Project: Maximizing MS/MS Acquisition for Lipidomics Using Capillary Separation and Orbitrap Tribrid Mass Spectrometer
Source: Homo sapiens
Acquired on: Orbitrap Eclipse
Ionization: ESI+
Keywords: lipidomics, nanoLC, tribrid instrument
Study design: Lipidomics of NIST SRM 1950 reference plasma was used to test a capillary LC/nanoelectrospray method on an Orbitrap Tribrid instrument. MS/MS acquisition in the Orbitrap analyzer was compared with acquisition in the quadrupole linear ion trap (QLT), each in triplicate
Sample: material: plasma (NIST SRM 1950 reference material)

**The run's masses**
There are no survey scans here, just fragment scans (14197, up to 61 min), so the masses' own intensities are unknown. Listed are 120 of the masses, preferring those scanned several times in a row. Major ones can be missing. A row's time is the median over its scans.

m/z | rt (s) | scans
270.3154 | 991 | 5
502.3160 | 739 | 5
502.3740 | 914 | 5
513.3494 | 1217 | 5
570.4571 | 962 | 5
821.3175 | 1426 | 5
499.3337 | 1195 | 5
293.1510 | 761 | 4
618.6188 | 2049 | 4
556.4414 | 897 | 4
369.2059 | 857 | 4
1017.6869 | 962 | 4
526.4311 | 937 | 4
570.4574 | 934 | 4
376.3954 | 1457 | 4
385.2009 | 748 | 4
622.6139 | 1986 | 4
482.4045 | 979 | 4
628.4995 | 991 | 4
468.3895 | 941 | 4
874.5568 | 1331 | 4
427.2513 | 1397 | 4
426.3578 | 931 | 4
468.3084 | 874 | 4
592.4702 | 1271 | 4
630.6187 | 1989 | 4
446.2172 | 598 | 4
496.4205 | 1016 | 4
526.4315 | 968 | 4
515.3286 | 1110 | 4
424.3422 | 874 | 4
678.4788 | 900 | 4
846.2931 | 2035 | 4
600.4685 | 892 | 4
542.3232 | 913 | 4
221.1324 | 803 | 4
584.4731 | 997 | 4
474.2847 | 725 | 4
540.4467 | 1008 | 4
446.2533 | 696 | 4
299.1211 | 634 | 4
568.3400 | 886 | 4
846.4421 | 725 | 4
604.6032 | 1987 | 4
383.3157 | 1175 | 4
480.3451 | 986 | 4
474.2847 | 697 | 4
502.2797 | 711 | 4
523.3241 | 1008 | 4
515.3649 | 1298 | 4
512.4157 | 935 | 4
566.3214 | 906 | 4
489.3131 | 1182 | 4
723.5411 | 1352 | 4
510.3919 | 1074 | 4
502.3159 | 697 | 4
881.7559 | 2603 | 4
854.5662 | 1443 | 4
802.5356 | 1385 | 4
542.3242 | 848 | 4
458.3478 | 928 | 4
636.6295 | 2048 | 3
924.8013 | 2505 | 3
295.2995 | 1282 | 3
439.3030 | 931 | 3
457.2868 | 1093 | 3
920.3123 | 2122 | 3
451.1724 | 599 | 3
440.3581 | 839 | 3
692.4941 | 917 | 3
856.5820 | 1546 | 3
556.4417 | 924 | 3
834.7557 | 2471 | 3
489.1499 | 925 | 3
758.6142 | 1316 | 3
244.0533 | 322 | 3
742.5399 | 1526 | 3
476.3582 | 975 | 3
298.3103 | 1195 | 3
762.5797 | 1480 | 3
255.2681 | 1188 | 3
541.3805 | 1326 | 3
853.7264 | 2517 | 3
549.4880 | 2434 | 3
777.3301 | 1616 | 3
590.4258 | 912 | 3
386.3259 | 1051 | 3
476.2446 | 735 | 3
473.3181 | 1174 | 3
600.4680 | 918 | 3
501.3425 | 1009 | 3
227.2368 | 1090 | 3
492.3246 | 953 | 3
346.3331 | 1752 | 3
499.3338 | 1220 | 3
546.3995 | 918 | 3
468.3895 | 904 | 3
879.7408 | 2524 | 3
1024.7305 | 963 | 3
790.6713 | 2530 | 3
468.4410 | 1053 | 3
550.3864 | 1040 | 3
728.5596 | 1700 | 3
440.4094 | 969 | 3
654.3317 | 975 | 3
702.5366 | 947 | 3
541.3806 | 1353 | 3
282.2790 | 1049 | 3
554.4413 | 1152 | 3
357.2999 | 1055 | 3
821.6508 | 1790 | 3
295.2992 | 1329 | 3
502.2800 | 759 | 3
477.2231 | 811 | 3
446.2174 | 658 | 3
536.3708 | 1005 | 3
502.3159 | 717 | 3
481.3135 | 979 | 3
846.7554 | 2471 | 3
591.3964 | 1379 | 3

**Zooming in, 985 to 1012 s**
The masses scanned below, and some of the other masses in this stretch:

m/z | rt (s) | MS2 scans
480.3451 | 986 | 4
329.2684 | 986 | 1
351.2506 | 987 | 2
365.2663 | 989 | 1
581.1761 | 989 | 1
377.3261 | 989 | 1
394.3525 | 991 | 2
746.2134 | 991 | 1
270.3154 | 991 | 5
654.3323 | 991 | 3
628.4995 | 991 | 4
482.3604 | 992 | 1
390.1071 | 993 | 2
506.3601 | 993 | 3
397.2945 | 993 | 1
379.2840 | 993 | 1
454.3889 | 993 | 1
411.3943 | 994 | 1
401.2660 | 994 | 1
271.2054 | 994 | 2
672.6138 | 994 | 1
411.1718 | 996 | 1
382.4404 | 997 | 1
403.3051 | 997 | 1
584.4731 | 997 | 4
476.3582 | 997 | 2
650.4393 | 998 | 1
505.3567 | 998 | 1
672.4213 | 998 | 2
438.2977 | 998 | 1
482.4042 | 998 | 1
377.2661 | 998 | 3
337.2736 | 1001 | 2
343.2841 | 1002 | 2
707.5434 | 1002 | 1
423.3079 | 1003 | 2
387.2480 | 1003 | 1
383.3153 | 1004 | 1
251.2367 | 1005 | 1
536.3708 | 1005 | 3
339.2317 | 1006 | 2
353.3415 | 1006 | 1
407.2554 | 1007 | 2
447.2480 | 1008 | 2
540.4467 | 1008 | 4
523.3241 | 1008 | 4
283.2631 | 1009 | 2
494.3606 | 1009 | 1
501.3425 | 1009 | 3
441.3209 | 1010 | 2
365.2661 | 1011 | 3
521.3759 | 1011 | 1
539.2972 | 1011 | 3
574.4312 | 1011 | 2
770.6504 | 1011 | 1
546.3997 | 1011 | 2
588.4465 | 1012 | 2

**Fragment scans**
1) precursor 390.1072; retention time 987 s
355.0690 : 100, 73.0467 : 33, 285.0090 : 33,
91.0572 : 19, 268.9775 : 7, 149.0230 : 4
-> Likely siloxane background ion. Estimated probability 0.95.

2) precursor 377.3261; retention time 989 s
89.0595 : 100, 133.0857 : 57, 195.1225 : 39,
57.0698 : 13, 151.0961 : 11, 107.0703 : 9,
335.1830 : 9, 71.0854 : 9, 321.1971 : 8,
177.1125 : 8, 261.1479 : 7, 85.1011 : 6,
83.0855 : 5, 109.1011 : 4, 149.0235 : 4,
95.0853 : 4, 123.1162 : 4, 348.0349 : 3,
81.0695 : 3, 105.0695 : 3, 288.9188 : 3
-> Tentatively 2-[2-[2-(2-tridecoxyethoxy)ethoxy]ethoxy]ethanol, CCCCCCCCCCCCCOCCOCCOCCOCCO or a related isomer (C21H44O5, [M+H]+). Estimated probability 0.56. Class: Organooxygen compounds.
Fragment ions:
  57.0698 C4H9+
  71.0854 C5H11+
  83.0855 C6H11+
  85.1011 C6H13+
  95.0853 C7H11+
  107.0703 C4H11O3+
  109.1011 C8H13+
  123.1162 C9H15+
  151.0961 C6H15O4+
  195.1225 C8H19O5+ loss of C13H26

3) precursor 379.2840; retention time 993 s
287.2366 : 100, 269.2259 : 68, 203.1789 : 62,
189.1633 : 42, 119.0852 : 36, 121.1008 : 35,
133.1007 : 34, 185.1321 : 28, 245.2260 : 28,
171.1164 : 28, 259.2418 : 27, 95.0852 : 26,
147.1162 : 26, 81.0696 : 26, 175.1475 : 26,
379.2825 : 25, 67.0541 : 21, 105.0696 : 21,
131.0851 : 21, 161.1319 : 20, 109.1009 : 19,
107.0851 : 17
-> The ion is C23H39O4+. Estimated probability 1.00.
Fragment ions:
  67.0541 C5H7+
  81.0696 C6H9+
  95.0852 C7H11+
  105.0696 C8H9+
  107.0851 C8H11+
  109.1009 C8H13+
  119.0852 C9H11+
  121.1008 C9H13+
  131.0851 C10H11+
  133.1007 C10H13+
  147.1162 C11H15+
  161.1319 C12H17+
  171.1164 C13H15+
  175.1475 C13H19+
  185.1321 C14H17+
  189.1633 C14H21+ loss of C9H18O4
  203.1789 C15H23+ loss of C8H16O4
  245.2260 C18H29+ loss of C5H10O4
  259.2418 C19H31+ loss of C4H8O4
  269.2259 C20H29+
  287.2366 C20H31O+ loss of C3H8O3
  379.2825 C23H39O4+ (precursor)

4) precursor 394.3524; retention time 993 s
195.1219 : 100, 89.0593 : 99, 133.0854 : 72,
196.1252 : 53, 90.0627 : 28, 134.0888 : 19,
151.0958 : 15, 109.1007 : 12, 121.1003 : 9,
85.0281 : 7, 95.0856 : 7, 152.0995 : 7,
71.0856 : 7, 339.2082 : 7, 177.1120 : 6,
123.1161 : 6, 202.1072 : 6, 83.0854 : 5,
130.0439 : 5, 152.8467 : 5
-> Elutes with scan 2, and together they fit one molecule, C21H44O5, as [M+H]+ there and [M+NH4]+ here. That would make the ion C21H48NO5+.
Candidates for C21H44O5 [M+NH4]+, with the chance of each:
  2-[2-[2-(2-tridecoxyethoxy)ethoxy]ethoxy]ethanol, CCCCCCCCCCCCCOCCOCCOCCOCCO (13%)
  2-[2-[2-(2-tridecan-7-yloxyethoxy)ethoxy]ethoxy]ethanol, CCCCCCC(CCCCCC)OCCOCCOCCOCCO (6%)
  CCCCCCCCCCCC(C)OCCOCCOCCOCCO (in silico) (4%)
  other (77%)
Fragment ions:
  71.0856 C5H11+
  83.0854 C6H11+
  85.0281 C4H5O2+
  95.0856 C7H11+
  109.1007 C8H13+
  121.1003 C9H13+
  123.1161 C9H15+
  151.0958 C6H15O4+
  195.1219 C8H19O5+ loss of C13H29N

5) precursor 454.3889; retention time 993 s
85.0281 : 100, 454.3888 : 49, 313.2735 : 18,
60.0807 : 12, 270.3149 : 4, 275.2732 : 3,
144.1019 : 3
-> [M+H]+ of CAR 20:1, C27H51NO4 (rule-based lipid annotation).
Fragment ions:
  60.0807 C3H10N+
  85.0281 C4H5O2+
  270.3149 C18H40N+ loss of C9H12O4
  313.2735 C19H37O3+ loss of C8H15NO
  454.3888 C27H52NO4+ (precursor)

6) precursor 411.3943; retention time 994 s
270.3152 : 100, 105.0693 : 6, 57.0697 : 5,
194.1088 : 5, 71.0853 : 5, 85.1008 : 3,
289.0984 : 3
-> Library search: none. Tentative formulas, best first: C25H51N2O2+, score 0.66. If right, neutral C25H50N2O2, [M+H]+. Under C25H51N2O2+: assigned ions: 270.3152 C18H40N+, 105.0693 C8H9+, 71.0853 C5H11+, 57.0697 C4H9+.

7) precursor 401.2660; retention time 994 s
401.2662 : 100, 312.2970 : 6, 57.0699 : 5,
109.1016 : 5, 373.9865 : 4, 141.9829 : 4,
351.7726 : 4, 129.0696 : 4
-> The ion is C23H38NaO4+. This ion alone may not settle the call.

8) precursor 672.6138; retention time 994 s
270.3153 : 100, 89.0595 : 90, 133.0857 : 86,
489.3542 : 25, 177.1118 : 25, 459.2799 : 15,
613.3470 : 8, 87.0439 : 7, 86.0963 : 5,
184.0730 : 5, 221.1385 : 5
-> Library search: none. Formula: undetermined. Fragments with one fitting formula: 133.0857 C6H13O3+, 89.0595 C4H9O2+, 87.0439 C4H7O2+.

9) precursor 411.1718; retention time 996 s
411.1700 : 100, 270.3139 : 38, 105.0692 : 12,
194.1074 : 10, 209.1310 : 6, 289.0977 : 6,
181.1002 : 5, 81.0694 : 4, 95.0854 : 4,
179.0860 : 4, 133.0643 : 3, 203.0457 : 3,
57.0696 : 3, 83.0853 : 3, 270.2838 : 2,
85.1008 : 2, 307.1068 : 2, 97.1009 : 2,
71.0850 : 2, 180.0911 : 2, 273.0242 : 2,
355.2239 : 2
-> The ion is C24H28O4P+.

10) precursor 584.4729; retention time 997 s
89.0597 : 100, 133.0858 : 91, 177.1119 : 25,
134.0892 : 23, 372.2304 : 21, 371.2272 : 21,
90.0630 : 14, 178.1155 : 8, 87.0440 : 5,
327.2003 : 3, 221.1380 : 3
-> Tentatively CCCCCCCCCCCCCCOCCOCCOCCOCCOCCOCCOCCOCCO or a related isomer (C30H62O9, [M+NH4]+). Estimated probability 0.58. Class: Organooxygen compounds.
Fragment ions:
  87.0440 C4H7O2+
  89.0597 C4H9O2+
  133.0858 C6H13O3+
  177.1119 C8H17O4+
  371.2272 C16H35O9+

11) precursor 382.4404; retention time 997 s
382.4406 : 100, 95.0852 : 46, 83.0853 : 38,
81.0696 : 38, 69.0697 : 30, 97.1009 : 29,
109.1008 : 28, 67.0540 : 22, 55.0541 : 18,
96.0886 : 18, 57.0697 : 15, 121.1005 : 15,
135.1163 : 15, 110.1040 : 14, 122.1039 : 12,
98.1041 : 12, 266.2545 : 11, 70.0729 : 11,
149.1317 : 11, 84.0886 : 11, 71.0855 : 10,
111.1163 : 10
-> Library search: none. Tentative formulas, best first: C26H56N+, score 0.60. Under C26H56N+: assigned product ions: 111.1163 C8H15+, 97.1009 C7H13+, 83.0853 C6H11+, 71.0855 C5H11+, 69.0697 C5H9+, 57.0697 C4H9+, 55.0541 C4H7+.

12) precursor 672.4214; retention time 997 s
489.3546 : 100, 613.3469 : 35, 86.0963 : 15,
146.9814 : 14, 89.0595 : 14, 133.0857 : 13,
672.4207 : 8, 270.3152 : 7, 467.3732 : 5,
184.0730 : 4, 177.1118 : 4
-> Best ion formula, uncertain: C33H64NNaO9P+. Estimated probability 0.65.
Fragment ions:
  86.0963 C5H12N+
  146.9814 C2H5NaO4P+
  270.3152 C18H40N+
  467.3732 C28H51O5+
  613.3469 C30H55NaO9P+ loss of C3H9N
  672.4207 C33H64NNaO9P+ (precursor)

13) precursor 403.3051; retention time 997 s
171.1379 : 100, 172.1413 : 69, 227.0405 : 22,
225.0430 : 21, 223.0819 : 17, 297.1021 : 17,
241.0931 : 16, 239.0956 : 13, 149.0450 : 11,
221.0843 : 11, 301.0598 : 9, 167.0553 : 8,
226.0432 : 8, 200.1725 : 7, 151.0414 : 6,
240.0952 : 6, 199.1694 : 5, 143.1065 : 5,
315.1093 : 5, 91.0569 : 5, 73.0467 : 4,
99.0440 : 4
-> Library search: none. Formula: undetermined. Fragments with one fitting formula: 171.1379 C10H19O2+, 149.0450 C6H5N4O+, 143.1065 C8H15O2+.

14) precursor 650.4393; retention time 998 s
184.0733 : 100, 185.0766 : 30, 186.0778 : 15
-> The ion is C33H65NO9P+. Estimated probability 1.00. Class: Glycerophospholipids.
Fragment ions:
  184.0733 C5H15NO4P+

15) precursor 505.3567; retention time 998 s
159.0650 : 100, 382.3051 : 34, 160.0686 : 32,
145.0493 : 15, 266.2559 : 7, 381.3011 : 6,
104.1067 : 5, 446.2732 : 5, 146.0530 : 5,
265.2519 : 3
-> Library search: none. Formula: undetermined. Fragments with one fitting formula: 159.0650 C7H11O4+, 145.0493 C6H9O4+.

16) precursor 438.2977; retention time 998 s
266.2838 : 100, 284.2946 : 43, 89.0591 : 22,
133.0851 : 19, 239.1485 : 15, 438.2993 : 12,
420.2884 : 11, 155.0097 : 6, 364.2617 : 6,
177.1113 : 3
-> C21H44NO6P, seen as [M+H]+: LPE O-16:1.
Fragment ions:
  266.2838 C18H36N+ loss of C3H9O6P
  284.2946 C18H38NO+ loss of C3H7O5P
  438.2993 C21H45NO6P+ (precursor)

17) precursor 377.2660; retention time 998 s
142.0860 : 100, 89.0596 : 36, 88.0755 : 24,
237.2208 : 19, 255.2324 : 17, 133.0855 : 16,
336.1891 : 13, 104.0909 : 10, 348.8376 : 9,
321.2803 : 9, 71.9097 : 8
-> Best ion formula, uncertain: C21H38NaO4+. This ion alone may not settle the call. Much of the strong signal is not assigned to this ion.

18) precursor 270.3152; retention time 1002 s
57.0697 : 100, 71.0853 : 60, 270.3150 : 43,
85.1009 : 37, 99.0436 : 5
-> The ion is C18H40N+. Estimated probability 1.00.
Fragment ions:
  57.0697 C4H9+
  71.0853 C5H11+ loss of C13H29N
  85.1009 C6H13+ loss of C12H27N
  270.3150 C18H40N+ (precursor)

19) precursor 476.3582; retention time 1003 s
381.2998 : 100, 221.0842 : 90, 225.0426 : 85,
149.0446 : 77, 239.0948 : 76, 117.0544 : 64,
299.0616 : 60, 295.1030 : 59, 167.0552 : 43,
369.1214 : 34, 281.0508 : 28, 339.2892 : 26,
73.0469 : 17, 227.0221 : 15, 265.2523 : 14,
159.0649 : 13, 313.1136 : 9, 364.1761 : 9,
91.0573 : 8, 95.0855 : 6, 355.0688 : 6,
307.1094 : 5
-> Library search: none. Formula: undetermined. Fragments with one fitting formula: 159.0649 C7H11O4+, 117.0544 C5H9O3+, 95.0855 C7H11+.

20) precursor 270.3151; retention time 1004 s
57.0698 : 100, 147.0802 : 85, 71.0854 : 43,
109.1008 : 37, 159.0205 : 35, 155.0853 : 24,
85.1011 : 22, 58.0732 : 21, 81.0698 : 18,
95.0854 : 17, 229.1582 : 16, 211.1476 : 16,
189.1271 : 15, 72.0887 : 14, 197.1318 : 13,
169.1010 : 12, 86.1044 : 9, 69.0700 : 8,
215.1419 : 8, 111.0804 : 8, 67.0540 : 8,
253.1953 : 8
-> The ion is C18H40N+. A better scan would help confirm this. Much of the strong signal is not assigned to this ion.

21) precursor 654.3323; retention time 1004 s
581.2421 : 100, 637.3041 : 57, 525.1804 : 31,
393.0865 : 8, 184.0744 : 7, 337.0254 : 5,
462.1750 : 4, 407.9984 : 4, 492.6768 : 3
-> Best ion formula, uncertain: C33H54NO8P2+. Estimated probability 0.58.
Candidates for C33H50O8P2 [M+NH4]+, with the chance of each:
  CC(C)(C)c1ccc(OP2(=O)OCC3(CO2)COP(=O)(Oc2ccc(C(C)(C)C)cc2C(C)(C)C)OC3)c(C(C)(C)C)c1 (29%)
  other (71%)
Fragment ions:
  337.0254 C18H10O5P+
  393.0865 C15H23O8P2+
  525.1804 C25H35O8P2+ loss of C8H19N
  581.2421 C29H43O8P2+ loss of C4H11N
  637.3041 C33H51O8P2+ loss of NH3

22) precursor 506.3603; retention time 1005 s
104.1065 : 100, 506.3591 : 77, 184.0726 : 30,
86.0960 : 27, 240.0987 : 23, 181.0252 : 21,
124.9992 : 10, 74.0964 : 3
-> [M+H]+ of LPC O-18:2, C26H52NO6P. Estimated probability 0.92.
Fragment ions:
  86.0960 C5H12N+
  104.1065 C5H14NO+
  124.9992 C2H6O4P+
  181.0252 C5H10O5P+
  184.0726 C5H15NO4P+
  240.0987 C8H19NO5P+
  506.3591 C26H53NO6P+ (precursor)

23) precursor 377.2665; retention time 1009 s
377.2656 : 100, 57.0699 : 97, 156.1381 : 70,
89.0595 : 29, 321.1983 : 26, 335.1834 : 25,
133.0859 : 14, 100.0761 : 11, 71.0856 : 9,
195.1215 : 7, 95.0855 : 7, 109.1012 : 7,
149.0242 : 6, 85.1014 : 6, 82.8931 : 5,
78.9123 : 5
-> The ion is C21H38NaO4+. This ion alone may not settle the call. Estimated probability 0.95.
Fragment ions:
  57.0699 C4H9+
  71.0856 C5H11+
  85.1014 C6H13+
  95.0855 C7H11+
  109.1012 C8H13+
  377.2656 C21H38NaO4+ (precursor)

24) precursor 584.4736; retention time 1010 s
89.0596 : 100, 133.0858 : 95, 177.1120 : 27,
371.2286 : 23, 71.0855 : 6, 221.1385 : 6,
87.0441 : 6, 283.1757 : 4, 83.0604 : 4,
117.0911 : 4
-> Tentatively CCCCCCCCCCCCCCOCCOCCOCCOCCOCCOCCOCCOCCO or a related isomer (C30H62O9, [M+NH4]+). Estimated probability 0.60. Class: Organooxygen compounds.
Fragment ions:
  71.0855 C5H11+
  87.0441 C4H7O2+
  89.0596 C4H9O2+
  133.0858 C6H13O3+
  177.1120 C8H17O4+
  221.1385 C10H21O5+

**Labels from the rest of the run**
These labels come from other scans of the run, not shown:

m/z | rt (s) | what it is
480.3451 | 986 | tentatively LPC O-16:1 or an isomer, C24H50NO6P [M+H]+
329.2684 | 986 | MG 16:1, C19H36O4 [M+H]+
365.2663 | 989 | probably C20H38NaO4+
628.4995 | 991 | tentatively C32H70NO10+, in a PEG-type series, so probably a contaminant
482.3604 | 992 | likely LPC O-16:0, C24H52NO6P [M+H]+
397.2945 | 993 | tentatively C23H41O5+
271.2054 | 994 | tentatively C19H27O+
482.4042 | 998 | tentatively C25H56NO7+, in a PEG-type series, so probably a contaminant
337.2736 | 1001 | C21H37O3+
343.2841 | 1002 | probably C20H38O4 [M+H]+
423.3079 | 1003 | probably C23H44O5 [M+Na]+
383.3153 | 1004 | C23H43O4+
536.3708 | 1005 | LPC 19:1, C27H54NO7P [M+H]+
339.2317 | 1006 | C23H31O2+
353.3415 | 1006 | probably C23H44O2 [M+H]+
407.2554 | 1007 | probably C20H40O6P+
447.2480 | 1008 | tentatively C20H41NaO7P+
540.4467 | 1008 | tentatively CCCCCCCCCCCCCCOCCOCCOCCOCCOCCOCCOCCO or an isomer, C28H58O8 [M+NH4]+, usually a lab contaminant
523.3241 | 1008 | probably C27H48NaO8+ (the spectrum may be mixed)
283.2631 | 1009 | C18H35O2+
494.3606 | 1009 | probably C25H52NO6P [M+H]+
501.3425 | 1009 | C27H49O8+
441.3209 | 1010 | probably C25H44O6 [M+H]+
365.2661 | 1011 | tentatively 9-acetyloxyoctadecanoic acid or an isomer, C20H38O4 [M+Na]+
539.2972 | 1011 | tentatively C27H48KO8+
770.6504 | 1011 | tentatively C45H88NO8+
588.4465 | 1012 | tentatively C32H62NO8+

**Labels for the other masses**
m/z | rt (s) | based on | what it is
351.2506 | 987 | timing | probably [M+Na]+ of the molecule that gives 329.2684 (MG 16:1)
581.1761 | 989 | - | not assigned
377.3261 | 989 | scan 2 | tentatively 2-[2-[2-(2-tridecoxyethoxy)ethoxy]ethoxy]ethanol or an isomer, C21H44O5 [M+H]+, usually a lab contaminant
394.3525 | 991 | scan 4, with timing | probably [M+NH4]+ of the molecule that gives 377.3261 (C21H44O5), usually a lab contaminant
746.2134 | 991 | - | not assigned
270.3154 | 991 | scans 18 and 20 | C18H40N+
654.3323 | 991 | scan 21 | tentatively C33H54NO8P2+
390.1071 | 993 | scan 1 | probably a siloxane background ion
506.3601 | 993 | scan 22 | LPC O-18:2, C26H52NO6P [M+H]+
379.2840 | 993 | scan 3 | C23H39O4+
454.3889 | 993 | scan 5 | CAR 20:1, C27H51NO4 [M+H]+
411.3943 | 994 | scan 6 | not assigned
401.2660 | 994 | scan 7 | probably C23H38NaO4+
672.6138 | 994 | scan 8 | not assigned
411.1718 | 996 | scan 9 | probably C24H28O4P+
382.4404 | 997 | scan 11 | not assigned
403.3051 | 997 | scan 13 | not assigned
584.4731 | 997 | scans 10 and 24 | tentatively CCCCCCCCCCCCCCOCCOCCOCCOCCOCCOCCOCCOCCO or an isomer, C30H62O9 [M+NH4]+, usually a lab contaminant
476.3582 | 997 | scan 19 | not assigned
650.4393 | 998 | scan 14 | C33H65NO9P+
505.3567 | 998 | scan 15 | not assigned
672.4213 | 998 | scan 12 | tentatively C33H64NNaO9P+
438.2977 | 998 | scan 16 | putatively LPE O-16:1, C21H44NO6P [M+H]+
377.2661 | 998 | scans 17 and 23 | tentatively C21H38NaO4+ (the spectrum may be mixed)
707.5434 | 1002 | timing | probably [2M+Na]+ of the molecule that gives 343.2841 (C20H38O4)
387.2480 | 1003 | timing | probably [M+2Na-H]+ of the molecule that gives 343.2841 (C20H38O4)
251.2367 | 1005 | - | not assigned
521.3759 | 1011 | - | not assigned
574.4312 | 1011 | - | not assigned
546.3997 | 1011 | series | likely a PEG-type polymer or detergent, one of a series with steps of C2H4O

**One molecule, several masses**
- At 986 s, 2 masses probably come from one molecule, MG 16:1 (C19H36O4): 329.2684 [M+H]+ and 351.2506 [M+Na]+.
- At 989 s, 2 masses probably come from one molecule, tentatively 2-[2-[2-(2-tridecoxyethoxy)ethoxy]ethoxy]ethanol or an isomer (C21H44O5), usually a lab contaminant: 377.3261 [M+H]+ and 394.3525 [M+NH4]+.
- At 1002 s, 3 masses probably come from one molecule, C20H38O4: 343.2841 [M+H]+, 387.2480 [M+2Na-H]+ and 707.5434 [2M+Na]+.